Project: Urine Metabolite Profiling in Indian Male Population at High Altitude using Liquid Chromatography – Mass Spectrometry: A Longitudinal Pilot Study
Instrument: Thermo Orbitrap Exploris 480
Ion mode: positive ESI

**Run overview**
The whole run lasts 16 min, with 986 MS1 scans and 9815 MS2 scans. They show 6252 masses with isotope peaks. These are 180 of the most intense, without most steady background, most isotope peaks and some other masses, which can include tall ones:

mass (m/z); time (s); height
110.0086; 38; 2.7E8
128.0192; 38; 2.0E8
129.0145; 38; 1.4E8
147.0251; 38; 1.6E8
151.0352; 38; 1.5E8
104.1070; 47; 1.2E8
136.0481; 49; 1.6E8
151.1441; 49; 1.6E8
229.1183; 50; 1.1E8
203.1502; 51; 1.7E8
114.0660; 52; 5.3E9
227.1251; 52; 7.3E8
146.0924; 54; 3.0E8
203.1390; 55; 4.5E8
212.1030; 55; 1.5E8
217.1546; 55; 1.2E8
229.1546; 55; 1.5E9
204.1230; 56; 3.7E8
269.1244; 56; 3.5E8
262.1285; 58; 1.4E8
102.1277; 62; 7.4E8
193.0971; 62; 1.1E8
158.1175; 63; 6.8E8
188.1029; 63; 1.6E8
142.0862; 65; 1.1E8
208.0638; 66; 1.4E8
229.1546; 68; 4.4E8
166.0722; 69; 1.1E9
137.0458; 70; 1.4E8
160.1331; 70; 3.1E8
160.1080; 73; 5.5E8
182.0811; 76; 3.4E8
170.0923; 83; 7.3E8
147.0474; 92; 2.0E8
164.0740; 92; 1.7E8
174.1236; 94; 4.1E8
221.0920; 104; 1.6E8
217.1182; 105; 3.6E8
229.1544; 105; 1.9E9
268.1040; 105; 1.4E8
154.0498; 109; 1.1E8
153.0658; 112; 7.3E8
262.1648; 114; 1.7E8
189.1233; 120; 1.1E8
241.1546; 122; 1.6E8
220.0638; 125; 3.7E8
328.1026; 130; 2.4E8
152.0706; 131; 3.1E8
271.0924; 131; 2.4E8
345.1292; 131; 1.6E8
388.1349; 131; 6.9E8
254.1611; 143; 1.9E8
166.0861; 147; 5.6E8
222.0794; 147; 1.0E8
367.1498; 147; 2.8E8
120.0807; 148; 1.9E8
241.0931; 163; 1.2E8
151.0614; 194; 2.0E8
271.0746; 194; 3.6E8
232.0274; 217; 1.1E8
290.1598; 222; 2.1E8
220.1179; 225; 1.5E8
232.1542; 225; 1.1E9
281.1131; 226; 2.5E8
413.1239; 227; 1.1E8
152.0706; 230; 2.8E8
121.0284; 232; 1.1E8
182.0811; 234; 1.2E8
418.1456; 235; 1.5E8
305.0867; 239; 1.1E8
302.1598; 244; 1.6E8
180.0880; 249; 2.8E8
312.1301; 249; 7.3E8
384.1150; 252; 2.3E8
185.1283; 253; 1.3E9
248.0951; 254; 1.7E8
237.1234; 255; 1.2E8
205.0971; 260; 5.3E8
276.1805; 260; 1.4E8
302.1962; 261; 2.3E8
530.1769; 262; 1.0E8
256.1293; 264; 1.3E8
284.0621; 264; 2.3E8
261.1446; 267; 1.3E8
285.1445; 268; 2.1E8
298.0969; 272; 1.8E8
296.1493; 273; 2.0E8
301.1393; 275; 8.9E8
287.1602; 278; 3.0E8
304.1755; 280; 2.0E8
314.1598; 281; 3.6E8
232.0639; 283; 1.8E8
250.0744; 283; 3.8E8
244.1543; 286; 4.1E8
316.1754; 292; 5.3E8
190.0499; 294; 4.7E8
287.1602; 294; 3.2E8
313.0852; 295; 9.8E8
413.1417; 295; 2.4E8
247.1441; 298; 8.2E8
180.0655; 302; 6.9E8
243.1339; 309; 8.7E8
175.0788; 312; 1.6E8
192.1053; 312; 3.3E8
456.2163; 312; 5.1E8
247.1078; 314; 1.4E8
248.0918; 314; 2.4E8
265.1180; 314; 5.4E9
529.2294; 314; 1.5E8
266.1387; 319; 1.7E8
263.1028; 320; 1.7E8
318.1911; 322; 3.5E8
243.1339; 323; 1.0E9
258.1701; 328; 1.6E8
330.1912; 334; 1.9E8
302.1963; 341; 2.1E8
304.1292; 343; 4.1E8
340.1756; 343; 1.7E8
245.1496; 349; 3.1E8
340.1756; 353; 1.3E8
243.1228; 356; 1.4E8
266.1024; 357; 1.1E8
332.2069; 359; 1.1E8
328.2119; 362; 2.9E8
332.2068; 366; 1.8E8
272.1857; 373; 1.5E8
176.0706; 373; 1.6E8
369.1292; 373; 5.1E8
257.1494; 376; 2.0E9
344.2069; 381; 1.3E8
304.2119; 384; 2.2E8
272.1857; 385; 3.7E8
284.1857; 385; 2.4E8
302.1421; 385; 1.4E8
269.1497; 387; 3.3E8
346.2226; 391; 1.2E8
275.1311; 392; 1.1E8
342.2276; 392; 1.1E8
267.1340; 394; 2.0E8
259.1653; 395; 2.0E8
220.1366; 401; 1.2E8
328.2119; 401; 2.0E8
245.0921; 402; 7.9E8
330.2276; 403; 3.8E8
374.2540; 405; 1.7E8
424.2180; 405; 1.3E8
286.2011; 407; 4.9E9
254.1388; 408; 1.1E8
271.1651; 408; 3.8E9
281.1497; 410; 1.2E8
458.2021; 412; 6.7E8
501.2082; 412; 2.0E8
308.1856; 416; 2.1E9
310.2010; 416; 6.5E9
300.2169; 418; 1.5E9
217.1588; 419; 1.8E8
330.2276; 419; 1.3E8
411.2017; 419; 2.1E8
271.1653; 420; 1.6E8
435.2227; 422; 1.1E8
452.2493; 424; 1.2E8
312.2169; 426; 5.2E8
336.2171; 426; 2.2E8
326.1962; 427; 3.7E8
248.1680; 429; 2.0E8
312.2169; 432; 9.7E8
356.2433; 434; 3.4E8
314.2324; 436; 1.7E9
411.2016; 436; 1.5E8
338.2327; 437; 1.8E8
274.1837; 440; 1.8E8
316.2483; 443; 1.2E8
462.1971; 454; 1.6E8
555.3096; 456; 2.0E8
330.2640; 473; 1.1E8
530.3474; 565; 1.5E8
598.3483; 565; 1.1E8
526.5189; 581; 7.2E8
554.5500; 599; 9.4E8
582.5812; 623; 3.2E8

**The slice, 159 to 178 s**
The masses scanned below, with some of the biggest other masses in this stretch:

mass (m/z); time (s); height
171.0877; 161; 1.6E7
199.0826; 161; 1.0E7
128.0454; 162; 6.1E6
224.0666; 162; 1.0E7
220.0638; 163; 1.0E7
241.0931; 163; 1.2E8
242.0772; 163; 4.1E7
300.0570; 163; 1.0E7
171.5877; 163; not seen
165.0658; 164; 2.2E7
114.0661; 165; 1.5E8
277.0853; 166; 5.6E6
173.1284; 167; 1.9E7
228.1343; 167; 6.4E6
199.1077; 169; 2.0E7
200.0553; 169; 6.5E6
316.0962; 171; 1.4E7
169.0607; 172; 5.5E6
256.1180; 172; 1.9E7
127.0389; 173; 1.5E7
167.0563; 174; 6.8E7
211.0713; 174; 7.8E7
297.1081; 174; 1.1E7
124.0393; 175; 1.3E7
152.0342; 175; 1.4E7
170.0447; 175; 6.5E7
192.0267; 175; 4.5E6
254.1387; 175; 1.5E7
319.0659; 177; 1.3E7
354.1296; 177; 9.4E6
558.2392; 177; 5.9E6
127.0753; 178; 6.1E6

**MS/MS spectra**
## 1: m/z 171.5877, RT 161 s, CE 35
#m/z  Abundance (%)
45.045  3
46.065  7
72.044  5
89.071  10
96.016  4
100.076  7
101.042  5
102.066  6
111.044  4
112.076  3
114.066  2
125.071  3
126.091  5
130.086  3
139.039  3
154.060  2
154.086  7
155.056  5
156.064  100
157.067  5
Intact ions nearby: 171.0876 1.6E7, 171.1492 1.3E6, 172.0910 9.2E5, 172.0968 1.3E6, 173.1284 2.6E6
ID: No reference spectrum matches. No confident formula.

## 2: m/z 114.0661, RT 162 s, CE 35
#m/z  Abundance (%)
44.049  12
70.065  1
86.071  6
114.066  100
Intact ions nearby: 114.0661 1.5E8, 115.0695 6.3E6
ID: Ion C4H8N3O+, likely [M+H]+ of C4H7N3O; structure open.
Possible structures for C4H7N3O [M+H]+ (probability): Creatinine, CN1CC(=O)NC1=N: 0.36; not listed: 0.64
Fragment ions: m/z 44.049 C2H6N+ (loss of C2H2N2O); m/z 86.071 C3H8N3+ (loss of CO); m/z 114.066 C4H8N3O+ (precursor)

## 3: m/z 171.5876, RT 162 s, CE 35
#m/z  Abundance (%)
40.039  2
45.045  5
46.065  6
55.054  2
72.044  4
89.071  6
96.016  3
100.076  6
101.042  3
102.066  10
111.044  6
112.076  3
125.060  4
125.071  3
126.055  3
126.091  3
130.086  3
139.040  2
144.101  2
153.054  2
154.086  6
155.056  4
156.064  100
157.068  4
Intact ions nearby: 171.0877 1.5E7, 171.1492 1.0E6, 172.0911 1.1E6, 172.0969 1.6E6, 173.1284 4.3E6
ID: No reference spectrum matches. No confident formula.

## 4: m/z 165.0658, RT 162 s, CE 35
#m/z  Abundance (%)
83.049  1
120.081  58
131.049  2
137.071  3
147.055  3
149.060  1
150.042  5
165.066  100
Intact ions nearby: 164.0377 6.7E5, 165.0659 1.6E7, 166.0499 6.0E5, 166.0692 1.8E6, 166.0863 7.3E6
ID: Ion C8H9N2O2+, likely [M+H]+ of C8H8N2O2; structure open.

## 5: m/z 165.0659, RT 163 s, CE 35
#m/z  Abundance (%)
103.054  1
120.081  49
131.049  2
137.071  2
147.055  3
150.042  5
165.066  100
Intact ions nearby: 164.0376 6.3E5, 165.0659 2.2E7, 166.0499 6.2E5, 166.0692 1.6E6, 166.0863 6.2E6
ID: Ion C8H9N2O2+, likely [M+H]+ of C8H8N2O2; structure open.

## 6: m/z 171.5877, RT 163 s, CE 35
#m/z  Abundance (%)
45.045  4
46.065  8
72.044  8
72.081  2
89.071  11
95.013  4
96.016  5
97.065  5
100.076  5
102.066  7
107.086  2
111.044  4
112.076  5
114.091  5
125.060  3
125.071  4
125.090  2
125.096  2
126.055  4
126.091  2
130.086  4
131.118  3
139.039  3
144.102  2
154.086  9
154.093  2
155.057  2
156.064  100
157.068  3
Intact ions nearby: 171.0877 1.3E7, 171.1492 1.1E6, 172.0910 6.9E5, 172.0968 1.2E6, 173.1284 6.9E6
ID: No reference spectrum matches. No confident formula.

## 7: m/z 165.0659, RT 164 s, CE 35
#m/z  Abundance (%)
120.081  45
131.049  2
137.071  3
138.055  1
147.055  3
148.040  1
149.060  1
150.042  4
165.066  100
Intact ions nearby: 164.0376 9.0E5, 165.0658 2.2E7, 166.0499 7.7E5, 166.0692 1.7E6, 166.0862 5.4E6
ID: Ion C8H9N2O2+, likely [M+H]+ of C8H8N2O2; structure open.

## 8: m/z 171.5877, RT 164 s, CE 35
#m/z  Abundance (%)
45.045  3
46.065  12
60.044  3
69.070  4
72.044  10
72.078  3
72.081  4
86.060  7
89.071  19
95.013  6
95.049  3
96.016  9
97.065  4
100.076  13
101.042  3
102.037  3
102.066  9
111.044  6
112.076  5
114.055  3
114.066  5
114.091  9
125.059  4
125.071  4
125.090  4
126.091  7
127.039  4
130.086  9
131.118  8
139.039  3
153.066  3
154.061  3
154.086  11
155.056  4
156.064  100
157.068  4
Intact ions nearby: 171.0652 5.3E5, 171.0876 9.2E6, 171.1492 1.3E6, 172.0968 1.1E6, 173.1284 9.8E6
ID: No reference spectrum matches. No confident formula.

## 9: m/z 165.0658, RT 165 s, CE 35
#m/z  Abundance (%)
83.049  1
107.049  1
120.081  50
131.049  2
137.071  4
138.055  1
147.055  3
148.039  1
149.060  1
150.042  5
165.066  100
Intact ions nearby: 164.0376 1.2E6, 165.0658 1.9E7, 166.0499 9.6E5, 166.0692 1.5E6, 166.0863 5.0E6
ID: Ion C8H9N2O2+, likely [M+H]+ of C8H8N2O2; structure open.

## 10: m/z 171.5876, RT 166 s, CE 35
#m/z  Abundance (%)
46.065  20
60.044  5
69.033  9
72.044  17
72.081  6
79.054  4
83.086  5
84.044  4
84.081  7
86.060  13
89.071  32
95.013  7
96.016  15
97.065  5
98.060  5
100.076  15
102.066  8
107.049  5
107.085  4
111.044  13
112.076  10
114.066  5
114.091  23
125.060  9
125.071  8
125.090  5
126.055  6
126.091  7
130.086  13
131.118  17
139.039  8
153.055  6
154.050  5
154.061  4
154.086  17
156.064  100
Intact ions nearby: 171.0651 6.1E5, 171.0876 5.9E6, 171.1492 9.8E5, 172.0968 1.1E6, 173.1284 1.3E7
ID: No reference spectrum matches. No confident formula.

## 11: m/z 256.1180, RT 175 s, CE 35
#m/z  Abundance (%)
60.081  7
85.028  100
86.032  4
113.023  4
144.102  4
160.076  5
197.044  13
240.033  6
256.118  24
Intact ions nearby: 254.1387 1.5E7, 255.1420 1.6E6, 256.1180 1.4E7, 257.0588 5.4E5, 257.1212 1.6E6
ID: The ion is C12H18NO5+.
Fragment ions: m/z 60.081 C3H10N+; m/z 85.028 C4H5O2+; m/z 113.023 C5H5O3+; m/z 160.076 C10H10NO+; m/z 197.044 C9H9O5+ (loss of C3H9N); m/z 256.118 C12H18NO5+ (precursor)

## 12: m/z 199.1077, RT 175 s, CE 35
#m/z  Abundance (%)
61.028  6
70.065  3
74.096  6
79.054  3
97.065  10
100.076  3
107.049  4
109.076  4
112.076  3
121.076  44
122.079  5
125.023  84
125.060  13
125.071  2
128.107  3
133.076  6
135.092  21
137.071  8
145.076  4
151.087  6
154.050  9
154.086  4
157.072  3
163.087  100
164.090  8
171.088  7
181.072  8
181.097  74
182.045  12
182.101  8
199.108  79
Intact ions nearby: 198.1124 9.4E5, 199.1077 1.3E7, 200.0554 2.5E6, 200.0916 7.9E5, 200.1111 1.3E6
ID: Ion C9H15N2O3+, likely [M+H]+ of C9H14N2O3; structure open.
Possible structures for C9H14N2O3 [M+H]+ (probability): 2-Methyl-3-(2',3',4'-trihydroxybutyl)pyrazine, Cc1nccnc1CC(O)C(O)CO: 0.49; 4-(6-methylpyrazin-2-yl)butane-1,2,3-triol, Cc1cncc(CC(O)C(O)CO)n1: 0.18; not listed: 0.33
Fragment ions: m/z 61.028 C2H5O2+; m/z 74.096 C4H12N+; m/z 97.065 C6H9O+; m/z 107.049 C7H7O+ (loss of C2H8N2O2); m/z 109.076 C6H9N2+ (loss of C3H6O3); m/z 121.076 C7H9N2+ (loss of C2H6O3); m/z 125.023 C6H5O3+ (loss of C3H10N2); m/z 125.060 C7H9O2+ (loss of C2H6N2O); m/z 133.076 C8H9N2+; m/z 135.092 C8H11N2+ (loss of CH2O2 + H2O); m/z 137.071 C7H9N2O+ (loss of C2H6O2); m/z 151.087 C8H11N2O+ (loss of CH4O2); m/z 154.050 C7H8NO3+ (loss of C2H7N); m/z 163.087 C9H11N2O+ (loss of 2 H2O); m/z 181.097 C9H13N2O2+ (loss of H2O); m/z 199.108 C9H15N2O3+ (precursor)

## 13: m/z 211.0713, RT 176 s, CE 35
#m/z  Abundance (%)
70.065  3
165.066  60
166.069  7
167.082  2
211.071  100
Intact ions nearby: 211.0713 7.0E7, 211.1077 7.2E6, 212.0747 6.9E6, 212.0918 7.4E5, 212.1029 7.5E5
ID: Ion C9H11N2O4+, likely [M+H]+ of C9H10N2O4; structure open. Class: Carboxylic acids and derivatives.
Fragment ions: m/z 70.065 C4H8N+; m/z 165.066 C8H9N2O2+ (loss of CH2O2); m/z 211.071 C9H11N2O4+ (precursor)

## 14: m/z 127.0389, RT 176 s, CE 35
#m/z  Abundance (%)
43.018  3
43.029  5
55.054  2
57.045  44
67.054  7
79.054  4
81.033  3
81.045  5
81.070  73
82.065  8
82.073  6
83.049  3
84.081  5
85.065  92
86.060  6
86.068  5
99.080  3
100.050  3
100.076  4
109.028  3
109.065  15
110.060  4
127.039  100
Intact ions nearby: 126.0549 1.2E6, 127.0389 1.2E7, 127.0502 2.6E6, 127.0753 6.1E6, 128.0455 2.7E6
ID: Ion formula probably C6H7O3+. Much of the strong signal is not assigned to this ion.

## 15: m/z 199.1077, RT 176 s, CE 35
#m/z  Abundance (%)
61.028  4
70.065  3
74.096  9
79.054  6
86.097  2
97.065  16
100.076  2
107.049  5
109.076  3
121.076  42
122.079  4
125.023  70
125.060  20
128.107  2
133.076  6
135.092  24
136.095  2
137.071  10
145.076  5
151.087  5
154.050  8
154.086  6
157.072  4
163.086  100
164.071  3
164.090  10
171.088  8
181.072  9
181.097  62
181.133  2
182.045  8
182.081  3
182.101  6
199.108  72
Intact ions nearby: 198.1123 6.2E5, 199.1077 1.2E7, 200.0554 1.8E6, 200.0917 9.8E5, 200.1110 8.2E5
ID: Ion C9H15N2O3+, likely [M+H]+ of C9H14N2O3; structure open.
Possible structures for C9H14N2O3 [M+H]+ (probability): 2-Methyl-3-(2',3',4'-trihydroxybutyl)pyrazine, Cc1nccnc1CC(O)C(O)CO: 0.49; 4-(6-methylpyrazin-2-yl)butane-1,2,3-triol, Cc1cncc(CC(O)C(O)CO)n1: 0.18; not listed: 0.33
Fragment ions: m/z 74.096 C4H12N+; m/z 79.054 C6H7+; m/z 97.065 C6H9O+; m/z 107.049 C7H7O+ (loss of C2H8N2O2); m/z 121.076 C7H9N2+ (loss of C2H6O3); m/z 125.023 C6H5O3+ (loss of C3H10N2); m/z 125.060 C7H9O2+ (loss of C2H6N2O); m/z 133.076 C8H9N2+; m/z 135.092 C8H11N2+ (loss of CH2O2 + H2O); m/z 137.071 C7H9N2O+ (loss of C2H6O2); m/z 145.076 C9H9N2+ (loss of 3 H2O); m/z 151.087 C8H11N2O+ (loss of CH4O2); m/z 154.050 C7H8NO3+ (loss of C2H7N); m/z 154.086 C8H12NO2+ (loss of CH3NO); m/z 163.086 C9H11N2O+ (loss of 2 H2O); m/z 181.097 C9H13N2O2+ (loss of H2O); m/z 199.108 C9H15N2O3+ (precursor)

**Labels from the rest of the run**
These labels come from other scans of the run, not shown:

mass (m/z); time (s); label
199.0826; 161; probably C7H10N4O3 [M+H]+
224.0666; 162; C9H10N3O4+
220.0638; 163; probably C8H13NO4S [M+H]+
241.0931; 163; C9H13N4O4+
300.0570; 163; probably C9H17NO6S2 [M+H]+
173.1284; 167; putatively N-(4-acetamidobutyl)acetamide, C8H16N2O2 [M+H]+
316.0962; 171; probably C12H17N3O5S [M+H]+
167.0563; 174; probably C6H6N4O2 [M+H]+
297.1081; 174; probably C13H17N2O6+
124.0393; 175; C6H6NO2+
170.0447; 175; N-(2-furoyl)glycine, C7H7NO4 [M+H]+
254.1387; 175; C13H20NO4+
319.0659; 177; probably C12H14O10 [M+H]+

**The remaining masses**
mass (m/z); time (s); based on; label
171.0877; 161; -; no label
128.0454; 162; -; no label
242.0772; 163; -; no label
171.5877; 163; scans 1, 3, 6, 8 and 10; no label
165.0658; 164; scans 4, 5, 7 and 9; probably C8H8N2O2 [M+H]+
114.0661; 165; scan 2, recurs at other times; probably C4H7N3O [M+H]+ (perhaps background, or a peak's tail)
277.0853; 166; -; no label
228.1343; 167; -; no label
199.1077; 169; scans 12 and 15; probably C9H14N2O3 [M+H]+
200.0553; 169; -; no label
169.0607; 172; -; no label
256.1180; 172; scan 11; C12H18NO5+
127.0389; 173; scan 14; tentatively C6H7O3+ (the spectrum may be mixed)
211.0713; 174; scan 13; probably C9H10N2O4 [M+H]+
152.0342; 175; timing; probably [M+H-H2O]+ of the molecule that gives 170.0447 (N-(2-furoyl)glycine)
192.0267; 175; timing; probably [M+Na]+ of the molecule that gives 170.0447 (N-(2-furoyl)glycine)
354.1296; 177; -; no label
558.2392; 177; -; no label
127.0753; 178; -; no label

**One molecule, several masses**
- At 175 s, 3 masses probably come from one molecule, N-(2-furoyl)glycine (C7H7NO4): 170.0447 [M+H]+, 192.0267 [M+Na]+ and 152.0342 [M+H-H2O]+.